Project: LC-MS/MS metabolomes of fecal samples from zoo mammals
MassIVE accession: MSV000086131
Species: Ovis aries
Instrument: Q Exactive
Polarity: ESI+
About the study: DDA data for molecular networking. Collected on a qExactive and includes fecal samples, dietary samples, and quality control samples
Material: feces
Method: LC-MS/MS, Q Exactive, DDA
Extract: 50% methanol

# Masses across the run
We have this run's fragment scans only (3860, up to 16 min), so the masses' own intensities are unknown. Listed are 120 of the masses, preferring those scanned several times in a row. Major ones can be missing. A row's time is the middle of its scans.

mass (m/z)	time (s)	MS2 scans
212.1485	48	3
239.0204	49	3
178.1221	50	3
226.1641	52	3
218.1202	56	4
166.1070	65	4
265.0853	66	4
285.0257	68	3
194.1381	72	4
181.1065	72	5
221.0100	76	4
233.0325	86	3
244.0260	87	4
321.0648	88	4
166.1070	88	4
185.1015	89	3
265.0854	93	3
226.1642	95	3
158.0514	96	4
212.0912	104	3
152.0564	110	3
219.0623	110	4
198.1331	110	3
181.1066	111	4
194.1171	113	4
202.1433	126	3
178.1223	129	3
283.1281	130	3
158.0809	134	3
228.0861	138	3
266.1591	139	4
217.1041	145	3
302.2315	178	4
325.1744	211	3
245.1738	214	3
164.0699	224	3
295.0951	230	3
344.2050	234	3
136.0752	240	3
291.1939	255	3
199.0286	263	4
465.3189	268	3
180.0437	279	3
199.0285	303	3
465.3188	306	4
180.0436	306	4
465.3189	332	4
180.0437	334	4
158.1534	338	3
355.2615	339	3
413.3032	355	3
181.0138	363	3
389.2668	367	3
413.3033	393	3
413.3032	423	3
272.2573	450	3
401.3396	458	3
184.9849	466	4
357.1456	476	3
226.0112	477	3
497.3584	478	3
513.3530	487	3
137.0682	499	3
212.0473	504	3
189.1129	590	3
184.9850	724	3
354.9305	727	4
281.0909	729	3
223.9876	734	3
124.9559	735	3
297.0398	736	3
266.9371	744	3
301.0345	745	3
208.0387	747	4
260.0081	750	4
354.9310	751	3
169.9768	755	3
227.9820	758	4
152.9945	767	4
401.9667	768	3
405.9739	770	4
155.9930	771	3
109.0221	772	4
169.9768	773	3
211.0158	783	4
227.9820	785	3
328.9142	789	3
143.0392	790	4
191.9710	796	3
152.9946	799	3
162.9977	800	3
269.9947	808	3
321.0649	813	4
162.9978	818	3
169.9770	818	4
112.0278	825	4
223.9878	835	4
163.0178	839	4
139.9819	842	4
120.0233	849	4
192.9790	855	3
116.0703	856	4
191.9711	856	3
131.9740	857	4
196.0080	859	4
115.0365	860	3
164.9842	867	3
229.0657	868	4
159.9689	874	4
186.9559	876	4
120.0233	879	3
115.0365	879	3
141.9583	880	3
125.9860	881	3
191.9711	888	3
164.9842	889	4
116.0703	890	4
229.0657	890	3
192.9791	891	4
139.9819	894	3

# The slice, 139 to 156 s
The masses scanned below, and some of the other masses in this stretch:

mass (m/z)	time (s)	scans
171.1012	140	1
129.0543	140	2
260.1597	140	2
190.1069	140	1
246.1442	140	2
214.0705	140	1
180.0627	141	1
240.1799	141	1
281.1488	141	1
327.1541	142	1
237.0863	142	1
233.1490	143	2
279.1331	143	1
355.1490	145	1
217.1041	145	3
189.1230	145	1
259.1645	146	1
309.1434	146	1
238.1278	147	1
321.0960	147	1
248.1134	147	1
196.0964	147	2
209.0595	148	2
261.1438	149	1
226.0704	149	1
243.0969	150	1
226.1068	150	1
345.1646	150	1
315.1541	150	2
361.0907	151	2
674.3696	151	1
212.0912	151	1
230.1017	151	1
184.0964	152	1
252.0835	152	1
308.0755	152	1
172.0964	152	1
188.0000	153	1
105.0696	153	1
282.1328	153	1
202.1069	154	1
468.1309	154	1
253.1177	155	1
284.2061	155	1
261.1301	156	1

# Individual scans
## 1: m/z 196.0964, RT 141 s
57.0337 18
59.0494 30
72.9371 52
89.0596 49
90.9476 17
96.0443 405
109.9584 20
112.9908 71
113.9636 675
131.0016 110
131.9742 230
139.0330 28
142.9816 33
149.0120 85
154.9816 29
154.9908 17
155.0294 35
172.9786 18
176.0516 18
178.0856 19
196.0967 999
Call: Ion formula probably C10H14NO3+. This spectrum alone may not be enough to confirm it.

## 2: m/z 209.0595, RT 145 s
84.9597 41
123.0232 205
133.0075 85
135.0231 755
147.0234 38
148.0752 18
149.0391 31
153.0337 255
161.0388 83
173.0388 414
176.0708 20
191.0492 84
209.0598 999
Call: Neutral losses: H2O to 191.0492, 2 H2O to 173.0388. Tentative formulas, best first: C14H9O2+ 0.78. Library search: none.

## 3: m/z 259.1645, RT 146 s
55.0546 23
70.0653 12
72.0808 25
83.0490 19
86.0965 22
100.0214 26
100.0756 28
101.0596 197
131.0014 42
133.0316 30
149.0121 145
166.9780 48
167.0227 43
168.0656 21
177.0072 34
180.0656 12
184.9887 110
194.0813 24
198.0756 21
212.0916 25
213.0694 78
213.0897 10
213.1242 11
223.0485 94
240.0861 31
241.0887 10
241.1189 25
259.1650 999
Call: Ion formula probably C12H23N2O4+. Another ion of the same compound would help confirm this.

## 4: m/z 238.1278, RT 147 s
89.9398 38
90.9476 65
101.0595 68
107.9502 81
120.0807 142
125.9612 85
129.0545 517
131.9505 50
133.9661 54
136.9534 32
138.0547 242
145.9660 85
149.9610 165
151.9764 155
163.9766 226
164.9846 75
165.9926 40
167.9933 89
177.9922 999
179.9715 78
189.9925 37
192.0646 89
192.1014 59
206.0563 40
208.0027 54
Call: Ion formula probably C9H20NO6+. Another ion of the same compound would help confirm this. Some main peaks are unassigned, so the spectrum may be mixed.

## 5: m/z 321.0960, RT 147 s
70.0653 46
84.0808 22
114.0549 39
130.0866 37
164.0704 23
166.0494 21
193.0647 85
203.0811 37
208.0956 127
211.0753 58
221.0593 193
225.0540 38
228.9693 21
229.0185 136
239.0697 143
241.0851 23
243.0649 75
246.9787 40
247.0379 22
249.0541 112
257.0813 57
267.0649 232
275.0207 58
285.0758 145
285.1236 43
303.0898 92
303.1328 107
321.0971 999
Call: Neutral losses: 2 H2O to 285.0758, 3 H2O to 267.0649, CH2O2 + H2O to 257.0813. Small ions: 130.0866 C6H12NO2+, 114.0549 C5H8NO2+, 84.0808 C5H10N+, 70.0653 C4H8N+. No confident formula. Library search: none.

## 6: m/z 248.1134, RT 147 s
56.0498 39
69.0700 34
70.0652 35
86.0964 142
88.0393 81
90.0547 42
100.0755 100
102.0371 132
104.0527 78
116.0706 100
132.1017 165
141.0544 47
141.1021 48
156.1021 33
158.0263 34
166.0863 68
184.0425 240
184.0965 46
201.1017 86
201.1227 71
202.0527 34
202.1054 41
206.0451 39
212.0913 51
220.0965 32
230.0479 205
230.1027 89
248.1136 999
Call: Neutral losses: H2O to 230.1027. Small ions: 156.1021 C8H14NO2+, 141.1021 C7H13N2O+, 141.0544 C7H9O3+, 132.1017 C6H14NO2+, 116.0706 C5H10NO2+, 100.0755 C5H10NO+, 90.0547 C3H8NO2+, 88.0393 C3H6NO2+, 86.0964 C5H12N+, 70.0652 C4H8N+, 69.0700 C5H9+, 56.0498 C3H6N+. No confident formula. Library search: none.

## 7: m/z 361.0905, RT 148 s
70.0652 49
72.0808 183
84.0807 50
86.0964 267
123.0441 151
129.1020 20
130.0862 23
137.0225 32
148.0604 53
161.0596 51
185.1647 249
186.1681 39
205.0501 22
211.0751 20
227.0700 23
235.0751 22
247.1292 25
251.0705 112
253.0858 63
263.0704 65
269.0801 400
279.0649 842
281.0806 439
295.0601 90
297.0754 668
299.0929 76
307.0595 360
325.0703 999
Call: Neutral losses: 2 H2O to 325.0703, 3 H2O to 307.0595, CH2O2 + H2O to 297.0754. Small ions: 148.0604 C5H10NO4+, 123.0441 C7H7O2+, 86.0964 C5H12N+, 72.0808 C4H10N+. No confident formula. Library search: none.

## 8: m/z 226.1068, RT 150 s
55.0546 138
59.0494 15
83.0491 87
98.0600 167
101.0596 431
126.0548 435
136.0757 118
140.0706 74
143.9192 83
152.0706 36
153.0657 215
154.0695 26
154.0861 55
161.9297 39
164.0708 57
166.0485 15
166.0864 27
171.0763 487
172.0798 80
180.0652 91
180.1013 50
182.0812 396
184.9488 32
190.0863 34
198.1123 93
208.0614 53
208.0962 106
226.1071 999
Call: Likely formula C11H15NO4 ([M+H]+, ion C11H16NO4+). This scan alone may not settle the call. Confidence 0.85.
Peaks:
- 226.1071 = precursor
- 208.0962 = C11H14NO3+ (H2O lost)
- 198.1123 = C10H16NO3+ (CO lost)
- 190.0863 = C11H12NO2+ (2 H2O lost)
- 182.0812 = C9H12NO3+ (C2H4O lost)
- 180.1013 = C10H14NO2+ (CH2O2 lost)
- 180.0652 = C9H10NO3+ (C2H6O lost)
- 166.0864 = C9H12NO2+ (C2H4O2 lost)
- 164.0708 = C9H10NO2+ (C2H6O2 lost)
- 154.0861 = C8H12NO2+ (C3H4O2 lost)
- 152.0706 = C8H10NO2+ (C3H6O2 lost)
- 140.0706 = C7H10NO2+ (C4H6O2 lost)
- 136.0757 = C8H10NO+ (C3H6O3 lost)
- 126.0548 = C6H8NO2+ (C5H8O2 lost)
- 101.0596 = C5H9O2+ (C6H7NO2 lost)
- 98.0600 = C5H8NO+ (C6H8O3 lost)
- 83.0491 = C5H7O+ (C6H9NO3 lost)
- 55.0546 = C4H7+ (C7H9NO4 lost)

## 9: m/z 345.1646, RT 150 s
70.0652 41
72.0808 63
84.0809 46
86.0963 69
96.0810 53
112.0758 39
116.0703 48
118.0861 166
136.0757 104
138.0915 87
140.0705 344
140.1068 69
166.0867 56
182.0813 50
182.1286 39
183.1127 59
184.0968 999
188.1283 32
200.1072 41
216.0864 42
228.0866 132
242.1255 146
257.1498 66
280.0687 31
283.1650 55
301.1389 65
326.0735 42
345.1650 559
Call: Ion formula probably C15H25N2O7+. Confidence 0.63.
Peaks:
- 345.1650 = precursor
- 301.1389 = C13H21N2O6+ (C2H4O lost)
- 283.1650 = C14H23N2O4+ (CH2O3 lost)
- 257.1498 = C12H21N2O4+ (C3H4O3 lost)
- 242.1255 = C11H18N2O4+•
- 228.0866 = C10H14NO5+ (C5H11NO2 lost)
- 216.0864 = C9H14NO5+ (C6H11NO2 lost)
- 200.1072 = C13H14NO+
- 184.0968 = C9H14NO3+ (C6H11NO4 lost)
- 183.1127 = C9H15N2O2+ (C6H10O5 lost)
- 182.0813 = C9H12NO3+ (C6H13NO4 lost)
- 166.0867 = C9H12NO2+ (C6H13NO5 lost)
- 140.1068 = C8H14NO+
- 140.0705 = C7H10NO2+
- 138.0915 = C8H12NO+
- 136.0757 = C8H10NO+
- 118.0861 = C5H12NO2+
- 116.0703 = C5H10NO2+
- 96.0810 = C6H10N+
- 86.0963 = C5H12N+
- 84.0809 = C5H10N+
- 72.0808 = C4H10N+
- 70.0652 = C4H8N+

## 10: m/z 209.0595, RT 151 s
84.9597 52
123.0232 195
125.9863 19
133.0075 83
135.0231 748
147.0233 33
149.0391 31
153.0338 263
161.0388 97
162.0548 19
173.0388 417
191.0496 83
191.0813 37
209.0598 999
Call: Neutral losses: H2O to 191.0496, 2 H2O to 173.0388. Tentative formulas, best first: C14H9O2+ 0.84. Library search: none.

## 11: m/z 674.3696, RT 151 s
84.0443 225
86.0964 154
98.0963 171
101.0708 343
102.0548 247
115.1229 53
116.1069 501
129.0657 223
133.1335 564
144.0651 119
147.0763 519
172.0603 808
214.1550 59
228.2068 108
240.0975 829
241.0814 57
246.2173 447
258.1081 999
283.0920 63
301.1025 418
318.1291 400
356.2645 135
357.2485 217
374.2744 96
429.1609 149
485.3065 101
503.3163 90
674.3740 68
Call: Small ions: 147.0763 C5H11N2O3+, 144.0651 C6H10NO3+, 133.1335 C6H17N2O+, 129.0657 C5H9N2O2+, 116.1069 C6H14NO+, 115.1229 C6H15N2+, 102.0548 C4H8NO2+, 101.0708 C4H9N2O+, 98.0963 C6H12N+, 86.0964 C5H12N+, 84.0443 C4H6NO+. No confident formula. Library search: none.

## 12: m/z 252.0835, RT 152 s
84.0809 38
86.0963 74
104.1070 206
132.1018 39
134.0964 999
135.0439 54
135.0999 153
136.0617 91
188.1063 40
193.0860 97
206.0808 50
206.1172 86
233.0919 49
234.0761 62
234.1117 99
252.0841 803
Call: Likely formula C10H15NO5 ([M+Na]+, ion C10H15NNaO5+). Confidence 0.87. Likely class: Carboxylic acids and derivatives. Another ion of the same compound would help confirm this.
Peaks:
- 252.0841 = precursor
- 135.0439 = C8H7O2+
- 134.0964 = C9H12N+ (CH3NaO5 lost)
- 86.0963 = C5H12N+ (C5H3NaO5 lost)

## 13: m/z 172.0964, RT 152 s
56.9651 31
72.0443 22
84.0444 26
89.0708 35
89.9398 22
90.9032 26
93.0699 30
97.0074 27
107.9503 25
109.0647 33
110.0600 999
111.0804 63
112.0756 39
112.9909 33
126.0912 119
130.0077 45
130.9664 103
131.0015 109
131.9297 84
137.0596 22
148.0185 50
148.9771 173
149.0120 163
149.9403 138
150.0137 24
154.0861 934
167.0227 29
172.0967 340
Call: Likely formula C8H13NO3 ([M+H]+, ion C8H14NO3+). Confidence 0.78.
Peaks:
- 172.0967 = precursor
- 154.0861 = C8H12NO2+ (H2O lost)
- 126.0912 = C7H12NO+ (CH2O2 lost)
- 111.0804 = C7H11O+ (CH3NO2 lost)
- 110.0600 = C6H8NO+ (C2H6O2 lost)

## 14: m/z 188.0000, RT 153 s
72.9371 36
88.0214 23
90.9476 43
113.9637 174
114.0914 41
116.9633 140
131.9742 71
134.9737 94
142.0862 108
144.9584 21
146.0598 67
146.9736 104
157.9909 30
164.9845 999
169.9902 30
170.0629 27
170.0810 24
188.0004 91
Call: Reads as inorganic or metal-containing ion. Confidence 0.80.

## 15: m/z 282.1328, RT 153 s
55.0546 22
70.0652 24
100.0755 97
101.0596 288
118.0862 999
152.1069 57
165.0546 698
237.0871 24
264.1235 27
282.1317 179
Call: Ion formula probably C14H20NO5+. Confidence 0.64.
Peaks:
- 282.1317 = precursor
- 165.0546 = C9H9O3+ (C5H11NO2 lost)
- 152.1069 = C9H14NO+ (C5H6O4 lost)
- 118.0862 = C5H12NO2+ (C9H8O3 lost)
- 101.0596 = C5H9O2+ (C9H11NO3 lost)
- 100.0755 = C5H10NO+ (C9H10O4 lost)

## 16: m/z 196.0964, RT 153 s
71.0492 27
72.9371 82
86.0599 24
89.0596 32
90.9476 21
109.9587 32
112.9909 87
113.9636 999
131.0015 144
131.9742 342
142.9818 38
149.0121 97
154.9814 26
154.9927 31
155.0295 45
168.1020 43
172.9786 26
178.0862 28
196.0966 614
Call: Ion formula probably C10H14NO3+. This scan alone may not settle the call. Some main peaks are unassigned, so the spectrum may be mixed.

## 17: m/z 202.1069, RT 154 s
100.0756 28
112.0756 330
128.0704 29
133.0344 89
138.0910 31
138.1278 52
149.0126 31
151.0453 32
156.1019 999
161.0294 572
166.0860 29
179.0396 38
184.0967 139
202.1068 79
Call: Likely formula C9H15NO4 ([M+H]+, ion C9H16NO4+). Confidence 0.82.
Peaks:
- 202.1068 = precursor
- 184.0967 = C9H14NO3+ (H2O lost)
- 156.1019 = C8H14NO2+ (CH2O2 lost)
- 112.0756 = C6H10NO+ (C3H6O3 lost)

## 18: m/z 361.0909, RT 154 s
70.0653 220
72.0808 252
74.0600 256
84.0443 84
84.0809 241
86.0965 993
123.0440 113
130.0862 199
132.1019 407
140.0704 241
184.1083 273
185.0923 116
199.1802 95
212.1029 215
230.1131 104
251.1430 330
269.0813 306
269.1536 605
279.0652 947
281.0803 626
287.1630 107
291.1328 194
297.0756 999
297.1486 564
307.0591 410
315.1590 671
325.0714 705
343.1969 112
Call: Neutral losses: 2 H2O to 325.0714, CH2O2 + H2O to 297.0756. Small ions: 140.0704 C7H10NO2+, 132.1019 C6H14NO2+, 130.0862 C6H12NO2+, 123.0440 C7H7O2+, 86.0965 C5H12N+, 84.0809 C5H10N+, 84.0443 C4H6NO+, 74.0600 C3H8NO+, 72.0808 C4H10N+, 70.0653 C4H8N+. No confident formula. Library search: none.

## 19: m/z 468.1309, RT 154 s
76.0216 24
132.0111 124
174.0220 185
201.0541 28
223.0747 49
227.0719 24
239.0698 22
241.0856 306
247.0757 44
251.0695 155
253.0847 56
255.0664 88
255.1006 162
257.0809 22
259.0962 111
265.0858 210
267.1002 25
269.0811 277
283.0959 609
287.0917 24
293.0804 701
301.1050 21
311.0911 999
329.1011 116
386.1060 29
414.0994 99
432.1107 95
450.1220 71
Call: Tentative formulas, best first: C21H26NO9S+ 0.51. Top candidate: [M+H]+ of C21H25NO9S. Assuming C21H26NO9S+: fragments: 450.1220 C21H24NO8S+, 432.1107 C21H22NO7S+, 414.0994 C21H20NO6S+, 329.1011 C18H17O6+, 311.0911 C18H15O5+, 293.0804 C18H13O4+, 283.0959 C17H15O4+, 269.0811 C16H13O4+, 265.0858 C17H13O3+, 259.0962 C15H15O4+, 255.1006 C16H15O3+, 251.0695 C16H11O3+, 247.0757 C17H11O2+, 241.0856 C15H13O3+, 223.0747 C15H11O2+, 174.0220 C6H8NO3S+, 132.0111 C4H6NO2S+. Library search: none.

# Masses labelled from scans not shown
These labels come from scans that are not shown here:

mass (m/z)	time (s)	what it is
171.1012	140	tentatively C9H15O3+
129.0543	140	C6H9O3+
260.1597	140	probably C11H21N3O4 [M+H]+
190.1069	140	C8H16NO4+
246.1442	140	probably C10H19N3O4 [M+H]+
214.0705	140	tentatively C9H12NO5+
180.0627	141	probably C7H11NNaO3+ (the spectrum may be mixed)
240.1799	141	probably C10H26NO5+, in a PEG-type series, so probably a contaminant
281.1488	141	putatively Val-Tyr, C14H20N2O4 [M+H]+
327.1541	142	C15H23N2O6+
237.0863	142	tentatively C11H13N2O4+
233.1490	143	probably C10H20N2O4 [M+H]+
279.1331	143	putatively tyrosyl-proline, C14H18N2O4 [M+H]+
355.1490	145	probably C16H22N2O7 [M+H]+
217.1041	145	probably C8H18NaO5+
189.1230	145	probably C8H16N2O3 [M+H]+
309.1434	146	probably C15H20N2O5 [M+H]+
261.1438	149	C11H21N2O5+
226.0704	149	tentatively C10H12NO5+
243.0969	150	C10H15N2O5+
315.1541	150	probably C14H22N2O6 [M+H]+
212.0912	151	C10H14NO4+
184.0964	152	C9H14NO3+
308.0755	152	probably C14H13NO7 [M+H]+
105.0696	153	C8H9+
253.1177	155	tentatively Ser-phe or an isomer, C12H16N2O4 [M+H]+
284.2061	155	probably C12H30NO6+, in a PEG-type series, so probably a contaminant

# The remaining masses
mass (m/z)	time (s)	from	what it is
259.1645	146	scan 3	tentatively C12H23N2O4+
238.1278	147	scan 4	tentatively C9H20NO6+ (the spectrum may be mixed)
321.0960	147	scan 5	unlabelled
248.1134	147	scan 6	unlabelled
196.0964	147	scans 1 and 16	tentatively C10H14NO3+
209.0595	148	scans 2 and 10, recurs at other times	unlabelled (perhaps background, or a peak's tail)
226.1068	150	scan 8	probably C11H15NO4 [M+H]+
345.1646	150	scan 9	tentatively C15H25N2O7+
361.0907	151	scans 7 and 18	unlabelled
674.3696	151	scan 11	unlabelled
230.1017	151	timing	probably [M+H]+ of the molecule that gives 252.0835 (C10H15NO5)
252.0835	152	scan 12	probably C10H15NO5 [M+Na]+
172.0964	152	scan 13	probably C8H13NO3 [M+H]+
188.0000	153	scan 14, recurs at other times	probably an inorganic or metal-containing ion (perhaps background, or a peak's tail)
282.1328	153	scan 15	tentatively C14H20NO5+
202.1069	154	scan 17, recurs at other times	probably C9H15NO4 [M+H]+ (perhaps background, or a peak's tail)
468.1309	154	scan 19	unlabelled
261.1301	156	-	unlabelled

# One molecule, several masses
- At 152 s, 2 masses probably come from one molecule, C10H15NO5: 252.0835 [M+Na]+ and 230.1017 [M+H]+.